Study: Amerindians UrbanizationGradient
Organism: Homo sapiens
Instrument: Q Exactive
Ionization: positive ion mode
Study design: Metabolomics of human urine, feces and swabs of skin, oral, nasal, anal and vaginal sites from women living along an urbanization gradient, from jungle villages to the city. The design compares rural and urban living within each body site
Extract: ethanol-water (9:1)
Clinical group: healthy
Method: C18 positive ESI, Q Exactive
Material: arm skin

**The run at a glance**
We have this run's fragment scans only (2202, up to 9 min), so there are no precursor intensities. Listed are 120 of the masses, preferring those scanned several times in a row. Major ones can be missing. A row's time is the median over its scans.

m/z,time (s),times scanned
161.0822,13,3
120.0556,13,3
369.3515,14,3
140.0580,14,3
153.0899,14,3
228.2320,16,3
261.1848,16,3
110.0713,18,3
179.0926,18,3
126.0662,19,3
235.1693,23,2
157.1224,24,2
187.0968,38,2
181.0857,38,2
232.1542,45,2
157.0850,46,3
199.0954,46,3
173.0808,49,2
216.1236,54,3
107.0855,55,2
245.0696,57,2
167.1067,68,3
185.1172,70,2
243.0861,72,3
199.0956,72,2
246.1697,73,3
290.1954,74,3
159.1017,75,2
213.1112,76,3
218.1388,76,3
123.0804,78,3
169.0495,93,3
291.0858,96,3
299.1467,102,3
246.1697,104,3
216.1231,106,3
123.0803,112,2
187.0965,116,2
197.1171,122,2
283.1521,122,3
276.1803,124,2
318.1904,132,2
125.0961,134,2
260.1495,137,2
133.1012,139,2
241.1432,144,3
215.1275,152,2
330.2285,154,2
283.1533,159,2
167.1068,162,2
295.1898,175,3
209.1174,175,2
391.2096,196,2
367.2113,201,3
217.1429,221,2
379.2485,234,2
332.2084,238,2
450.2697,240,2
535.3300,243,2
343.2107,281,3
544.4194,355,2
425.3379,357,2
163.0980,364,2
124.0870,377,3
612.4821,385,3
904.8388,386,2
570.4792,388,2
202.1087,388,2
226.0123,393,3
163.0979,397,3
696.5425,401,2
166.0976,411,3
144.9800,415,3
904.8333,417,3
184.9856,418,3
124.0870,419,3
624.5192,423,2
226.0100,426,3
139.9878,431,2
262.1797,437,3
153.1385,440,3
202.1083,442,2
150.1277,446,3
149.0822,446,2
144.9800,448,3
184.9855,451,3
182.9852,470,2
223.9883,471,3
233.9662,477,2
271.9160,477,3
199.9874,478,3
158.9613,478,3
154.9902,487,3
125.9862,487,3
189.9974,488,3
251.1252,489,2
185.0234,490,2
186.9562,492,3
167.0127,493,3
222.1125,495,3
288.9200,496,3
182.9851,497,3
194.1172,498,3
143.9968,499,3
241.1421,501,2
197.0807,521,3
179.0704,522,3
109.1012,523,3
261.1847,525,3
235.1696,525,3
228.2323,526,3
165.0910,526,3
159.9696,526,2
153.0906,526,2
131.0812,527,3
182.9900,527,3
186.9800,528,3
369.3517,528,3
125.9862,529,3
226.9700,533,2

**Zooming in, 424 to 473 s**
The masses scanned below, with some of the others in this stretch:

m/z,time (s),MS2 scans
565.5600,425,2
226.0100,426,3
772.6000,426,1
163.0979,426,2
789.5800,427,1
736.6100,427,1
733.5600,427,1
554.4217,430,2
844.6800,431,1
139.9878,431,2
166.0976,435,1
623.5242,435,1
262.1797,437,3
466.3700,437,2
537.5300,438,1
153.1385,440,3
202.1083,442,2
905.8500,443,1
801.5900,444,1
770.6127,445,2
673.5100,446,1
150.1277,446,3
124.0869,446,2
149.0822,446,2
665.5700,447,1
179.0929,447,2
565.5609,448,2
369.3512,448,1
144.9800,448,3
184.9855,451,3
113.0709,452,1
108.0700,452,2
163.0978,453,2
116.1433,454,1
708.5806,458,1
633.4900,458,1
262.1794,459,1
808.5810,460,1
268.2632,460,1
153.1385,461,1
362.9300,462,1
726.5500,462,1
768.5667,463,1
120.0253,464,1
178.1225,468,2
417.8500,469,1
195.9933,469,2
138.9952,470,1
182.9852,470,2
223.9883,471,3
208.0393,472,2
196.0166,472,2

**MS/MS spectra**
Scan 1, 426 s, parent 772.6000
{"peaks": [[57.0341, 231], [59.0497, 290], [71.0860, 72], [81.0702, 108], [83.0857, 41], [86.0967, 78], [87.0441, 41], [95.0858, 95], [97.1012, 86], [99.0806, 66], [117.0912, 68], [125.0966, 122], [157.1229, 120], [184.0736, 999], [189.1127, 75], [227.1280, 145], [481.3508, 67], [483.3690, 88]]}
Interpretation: Small ions: 157.1229 C9H17O2+, 117.0912 C6H13O2+, 99.0806 C6H11O+, 97.1012 C7H13+, 95.0858 C7H11+, 86.0967 C5H12N+, 81.0702 C6H9+, 71.0860 C5H11+, 59.0497 C3H7O+, 57.0341 C3H5O+. No confident formula. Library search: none.

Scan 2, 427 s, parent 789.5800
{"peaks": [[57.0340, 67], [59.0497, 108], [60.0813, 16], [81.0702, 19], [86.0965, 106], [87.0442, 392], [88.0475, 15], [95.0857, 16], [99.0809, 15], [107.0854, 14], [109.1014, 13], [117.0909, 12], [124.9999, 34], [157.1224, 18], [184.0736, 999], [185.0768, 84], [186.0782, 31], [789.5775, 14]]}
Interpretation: Small ions: 87.0442 C4H7O2+, 86.0965 C5H12N+, 59.0497 C3H7O+, 57.0340 C3H5O+. No confident formula. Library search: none.

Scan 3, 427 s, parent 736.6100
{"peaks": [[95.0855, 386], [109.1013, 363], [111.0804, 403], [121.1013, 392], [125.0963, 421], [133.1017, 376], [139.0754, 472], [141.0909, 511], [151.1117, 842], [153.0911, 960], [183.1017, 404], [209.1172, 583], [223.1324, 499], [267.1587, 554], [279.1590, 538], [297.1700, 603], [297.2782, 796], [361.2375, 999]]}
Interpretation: Ranked ion formulas (unconfirmed): C44H82NO7+, score 0.64. Top candidate: [M+H]+ of C44H81NO7. Under C44H82NO7+: assigned ions: 361.2375 C22H33O4+, 297.2782 C19H37O2+, 297.1700 C16H25O5+, 279.1590 C16H23O4+, 267.1587 C15H23O4+, 223.1324 C13H19O3+, 209.1172 C12H17O3+, 183.1017 C10H15O3+, 153.0911 C9H13O2+, 151.1117 C10H15O+, 141.0909 C8H13O2+, 139.0754 C8H11O2+, 111.0804 C7H11O+, 109.1013 C8H13+, 95.0855 C7H11+. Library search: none.

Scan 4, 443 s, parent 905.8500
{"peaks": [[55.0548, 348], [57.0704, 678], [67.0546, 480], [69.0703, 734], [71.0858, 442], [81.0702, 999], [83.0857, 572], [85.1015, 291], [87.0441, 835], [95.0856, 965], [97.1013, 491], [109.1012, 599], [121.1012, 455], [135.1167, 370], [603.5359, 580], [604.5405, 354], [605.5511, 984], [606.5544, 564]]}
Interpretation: Small ions: 135.1167 C10H15+, 109.1012 C8H13+, 97.1013 C7H13+, 95.0856 C7H11+, 87.0441 C4H7O2+, 85.1015 C6H13+, 83.0857 C6H11+, 81.0702 C6H9+, 71.0858 C5H11+, 69.0703 C5H9+, 67.0546 C5H7+, 57.0704 C4H9+, 55.0548 C4H7+. No confident formula. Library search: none.

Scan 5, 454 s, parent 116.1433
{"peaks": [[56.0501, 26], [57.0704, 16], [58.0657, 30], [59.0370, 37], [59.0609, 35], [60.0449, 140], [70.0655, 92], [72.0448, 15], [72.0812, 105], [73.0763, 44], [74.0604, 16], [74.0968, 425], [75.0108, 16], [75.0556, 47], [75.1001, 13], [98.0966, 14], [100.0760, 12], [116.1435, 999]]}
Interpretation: Ion C7H18N+, likely [M+H]+ of C7H17N; structure open. (p = 0.92). Likely class: Organonitrogen compounds.
Assigned peaks:
- 58.0657 C3H8N+
- 72.0812 C4H10N+
- 74.0968 C4H12N+
- 116.1435 precursor

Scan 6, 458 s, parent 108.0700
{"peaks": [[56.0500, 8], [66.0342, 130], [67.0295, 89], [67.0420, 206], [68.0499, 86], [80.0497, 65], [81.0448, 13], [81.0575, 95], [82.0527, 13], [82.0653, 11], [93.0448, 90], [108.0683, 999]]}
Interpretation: Small ions: 93.0448 C5H5N2+, 81.0448 C4H5N2+, 80.0497 C5H6N+, 68.0499 C4H6N+, 67.0295 C3H3N2+, 66.0342 C4H4N+. No confident formula. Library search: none.

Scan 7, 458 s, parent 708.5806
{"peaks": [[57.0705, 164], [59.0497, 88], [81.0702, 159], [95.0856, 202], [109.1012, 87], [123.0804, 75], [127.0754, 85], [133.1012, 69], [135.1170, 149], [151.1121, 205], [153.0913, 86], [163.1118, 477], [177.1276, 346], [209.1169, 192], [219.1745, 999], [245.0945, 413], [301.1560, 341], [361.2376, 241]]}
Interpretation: Small ions: 163.1118 C11H15O+, 151.1121 C10H15O+, 135.1170 C10H15+, 127.0754 C7H11O2+, 109.1012 C8H13+, 95.0856 C7H11+, 81.0702 C6H9+, 59.0497 C3H7O+, 57.0705 C4H9+. No confident formula. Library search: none.

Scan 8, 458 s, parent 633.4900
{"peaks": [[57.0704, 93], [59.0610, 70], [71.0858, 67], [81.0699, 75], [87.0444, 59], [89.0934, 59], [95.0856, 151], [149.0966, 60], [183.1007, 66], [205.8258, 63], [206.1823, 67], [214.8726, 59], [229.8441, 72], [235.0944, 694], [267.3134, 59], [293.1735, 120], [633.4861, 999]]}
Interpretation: Small ions: 95.0856 C7H11+, 87.0444 C4H7O2+, 81.0699 C6H9+, 71.0858 C5H11+, 59.0610 C2H7N2+, 57.0704 C4H9+. No confident formula. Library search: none.

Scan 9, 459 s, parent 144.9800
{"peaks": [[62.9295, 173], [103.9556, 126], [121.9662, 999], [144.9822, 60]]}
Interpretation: Likely inorganic or metal-containing ion. A better scan would help confirm this. (p = 0.77)

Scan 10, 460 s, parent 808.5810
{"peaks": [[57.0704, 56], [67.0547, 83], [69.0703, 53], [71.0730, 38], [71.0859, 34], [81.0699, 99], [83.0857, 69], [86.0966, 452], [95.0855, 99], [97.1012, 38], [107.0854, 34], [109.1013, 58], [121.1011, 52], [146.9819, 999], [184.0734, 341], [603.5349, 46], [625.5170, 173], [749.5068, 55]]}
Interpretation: Ion formula probably C44H84NNaO8P+. (p = 0.77).
Assigned peaks:
- 57.0704 C4H9+
- 67.0547 C5H7+
- 69.0703 C5H9+
- 81.0699 C6H9+
- 83.0857 C6H11+
- 86.0966 C5H12N+
- 95.0855 C7H11+
- 109.1013 C8H13+
- 146.9819 C2H5NaO4P+
- 749.5068 C41H75NaO8P+

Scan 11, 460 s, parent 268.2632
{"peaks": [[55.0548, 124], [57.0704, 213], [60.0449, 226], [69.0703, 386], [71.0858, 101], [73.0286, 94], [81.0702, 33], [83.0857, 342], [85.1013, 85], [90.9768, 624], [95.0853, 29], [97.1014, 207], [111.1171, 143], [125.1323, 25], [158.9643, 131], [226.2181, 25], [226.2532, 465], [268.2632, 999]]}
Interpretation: Ion formula probably C17H34NO+. (p = 0.80).
Ranked candidates for C17H33NO [M+H]+:
- 0.37 N-[(E)-pentadec-2-enyl]acetamide, CCCCCCCCCCCCC=CCNC(C)=O
- 0.63 something else
Assigned peaks:
- 55.0548 C4H7+
- 57.0704 C4H9+
- 60.0449 C2H6NO+
- 69.0703 C5H9+
- 71.0858 C5H11+
- 81.0702 C6H9+
- 83.0857 C6H11+
- 85.1013 C6H13+
- 95.0853 C7H11+
- 97.1014 C7H13+
- 111.1171 C8H15+
- 226.2532 C15H32N+
- 268.2632 precursor

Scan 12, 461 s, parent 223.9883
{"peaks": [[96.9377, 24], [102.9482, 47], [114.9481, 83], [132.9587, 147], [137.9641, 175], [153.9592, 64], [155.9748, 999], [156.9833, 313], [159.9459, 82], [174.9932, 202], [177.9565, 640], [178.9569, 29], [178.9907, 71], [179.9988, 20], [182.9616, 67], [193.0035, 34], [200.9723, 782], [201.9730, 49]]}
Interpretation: Likely inorganic or metal-containing ion. (p = 0.80)

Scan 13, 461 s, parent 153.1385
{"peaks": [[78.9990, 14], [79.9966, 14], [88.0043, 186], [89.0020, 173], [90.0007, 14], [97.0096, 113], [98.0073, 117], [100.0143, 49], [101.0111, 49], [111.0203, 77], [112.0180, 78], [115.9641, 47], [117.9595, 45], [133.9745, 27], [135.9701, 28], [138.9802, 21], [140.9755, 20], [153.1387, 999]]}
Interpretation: Composition C9H17N2+; not identified further. A better scan would help confirm this.

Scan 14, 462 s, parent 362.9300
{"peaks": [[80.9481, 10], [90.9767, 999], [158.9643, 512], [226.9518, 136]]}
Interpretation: Likely salt cluster ion. (p = 0.97)

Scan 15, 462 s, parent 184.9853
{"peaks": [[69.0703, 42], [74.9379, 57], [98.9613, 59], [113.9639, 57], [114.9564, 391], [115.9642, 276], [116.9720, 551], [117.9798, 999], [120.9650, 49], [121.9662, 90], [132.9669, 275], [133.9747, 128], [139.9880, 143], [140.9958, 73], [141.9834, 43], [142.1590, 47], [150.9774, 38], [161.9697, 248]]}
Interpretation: Likely inorganic or metal-containing ion. (p = 0.80)

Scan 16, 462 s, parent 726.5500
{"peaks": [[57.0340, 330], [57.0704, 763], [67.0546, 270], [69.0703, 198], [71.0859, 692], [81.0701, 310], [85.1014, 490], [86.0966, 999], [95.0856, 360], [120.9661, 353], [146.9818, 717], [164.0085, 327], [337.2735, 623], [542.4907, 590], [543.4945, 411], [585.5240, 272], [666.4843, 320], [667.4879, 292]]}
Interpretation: Small ions: 95.0856 C7H11+, 86.0966 C5H12N+, 85.1014 C6H13+, 81.0701 C6H9+, 71.0859 C5H11+, 69.0703 C5H9+, 67.0546 C5H7+, 57.0704 C4H9+, 57.0340 C3H5O+. Possible markers: 86.0966 (leucine or isoleucine immonium). No confident formula. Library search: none.

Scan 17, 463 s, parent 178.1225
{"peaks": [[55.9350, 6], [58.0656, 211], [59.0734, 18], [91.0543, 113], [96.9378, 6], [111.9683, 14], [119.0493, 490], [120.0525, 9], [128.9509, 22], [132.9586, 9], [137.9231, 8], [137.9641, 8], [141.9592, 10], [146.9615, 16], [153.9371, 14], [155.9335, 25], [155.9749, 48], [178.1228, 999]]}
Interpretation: Ion C11H16NO+, likely [M]+ of C11H16NO; structure open. A better scan would help confirm this. (p = 0.82).
Ranked candidates for C11H16NO [M]+:
- 0.31 (2-formylphenyl)methyl-trimethylazanium, C[N+](C)(C)Cc1ccccc1C=O
- 0.12 trimethyl(phenacyl)azanium, C[N+](C)(C)CC(=O)c1ccccc1
- 0.11 (3-formylphenyl)methyl-trimethylazanium, C[N+](C)(C)Cc1cccc(C=O)c1
- 0.09 (4-formylphenyl)methyl-trimethylazanium, C[N+](C)(C)Cc1ccc(C=O)cc1
- 0.37 something else
Assigned peaks:
- 58.0656 C3H8N+
- 91.0543 C7H7+
- 119.0493 C8H7O+
- 178.1228 precursor

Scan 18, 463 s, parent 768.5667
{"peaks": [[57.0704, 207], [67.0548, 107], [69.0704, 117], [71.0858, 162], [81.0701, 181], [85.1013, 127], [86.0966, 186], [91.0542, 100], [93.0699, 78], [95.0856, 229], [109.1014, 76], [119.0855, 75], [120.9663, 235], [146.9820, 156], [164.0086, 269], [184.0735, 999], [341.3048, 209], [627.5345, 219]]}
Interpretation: Small ions: 119.0855 C9H11+, 109.1014 C8H13+, 95.0856 C7H11+, 93.0699 C7H9+, 91.0542 C7H7+, 86.0966 C5H12N+, 85.1013 C6H13+, 81.0701 C6H9+, 71.0858 C5H11+, 69.0704 C5H9+, 67.0548 C5H7+, 57.0704 C4H9+. No confident formula. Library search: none.

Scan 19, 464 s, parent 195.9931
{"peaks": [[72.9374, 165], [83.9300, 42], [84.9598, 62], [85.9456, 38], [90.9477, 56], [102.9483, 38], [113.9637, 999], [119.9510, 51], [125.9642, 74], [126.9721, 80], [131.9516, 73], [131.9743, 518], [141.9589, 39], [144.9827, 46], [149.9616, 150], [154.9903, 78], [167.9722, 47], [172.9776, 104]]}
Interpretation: Likely inorganic or metal-containing ion. (p = 0.80)

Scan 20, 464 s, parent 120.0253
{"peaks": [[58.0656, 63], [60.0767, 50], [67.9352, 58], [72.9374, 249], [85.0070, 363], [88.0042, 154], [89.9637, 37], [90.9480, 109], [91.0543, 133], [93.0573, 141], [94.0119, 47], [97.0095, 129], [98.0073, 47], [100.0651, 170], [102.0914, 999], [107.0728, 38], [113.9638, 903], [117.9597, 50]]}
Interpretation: No confident formula. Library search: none.

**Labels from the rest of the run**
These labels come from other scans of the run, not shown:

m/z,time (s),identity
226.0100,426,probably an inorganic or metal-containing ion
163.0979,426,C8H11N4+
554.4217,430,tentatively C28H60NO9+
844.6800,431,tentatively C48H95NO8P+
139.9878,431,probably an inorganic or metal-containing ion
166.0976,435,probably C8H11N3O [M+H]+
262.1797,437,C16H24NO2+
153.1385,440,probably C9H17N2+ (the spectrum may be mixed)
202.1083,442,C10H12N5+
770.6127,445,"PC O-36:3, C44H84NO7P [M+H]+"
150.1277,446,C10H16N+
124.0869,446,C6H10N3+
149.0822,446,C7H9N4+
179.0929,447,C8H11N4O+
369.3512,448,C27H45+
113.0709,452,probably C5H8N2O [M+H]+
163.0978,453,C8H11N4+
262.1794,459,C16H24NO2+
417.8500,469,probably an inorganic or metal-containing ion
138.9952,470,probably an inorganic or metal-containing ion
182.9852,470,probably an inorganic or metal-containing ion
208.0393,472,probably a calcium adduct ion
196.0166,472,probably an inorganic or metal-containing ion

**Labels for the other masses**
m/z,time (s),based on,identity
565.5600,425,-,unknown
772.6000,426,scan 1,unknown
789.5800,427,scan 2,unknown
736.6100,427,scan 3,unknown
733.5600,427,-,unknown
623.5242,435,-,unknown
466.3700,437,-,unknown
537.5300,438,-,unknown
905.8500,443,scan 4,unknown
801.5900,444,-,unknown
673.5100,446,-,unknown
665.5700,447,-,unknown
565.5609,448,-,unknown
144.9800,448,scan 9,probably an inorganic or metal-containing ion
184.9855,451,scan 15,probably an inorganic or metal-containing ion
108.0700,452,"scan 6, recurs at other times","unknown (perhaps background, or a peak's tail)"
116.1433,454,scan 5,probably C7H17N [M+H]+
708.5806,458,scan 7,unknown
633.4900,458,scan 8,unknown
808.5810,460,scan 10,tentatively C44H84NNaO8P+
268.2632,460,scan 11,tentatively C17H34NO+
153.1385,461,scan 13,probably C9H17N2+
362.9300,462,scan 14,probably a salt cluster ion
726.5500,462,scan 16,unknown
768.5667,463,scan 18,unknown
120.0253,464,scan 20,unknown
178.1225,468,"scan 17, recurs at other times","probably C11H16NO [M]+ (perhaps background, or a peak's tail)"
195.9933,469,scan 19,probably an inorganic or metal-containing ion
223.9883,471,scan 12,probably an inorganic or metal-containing ion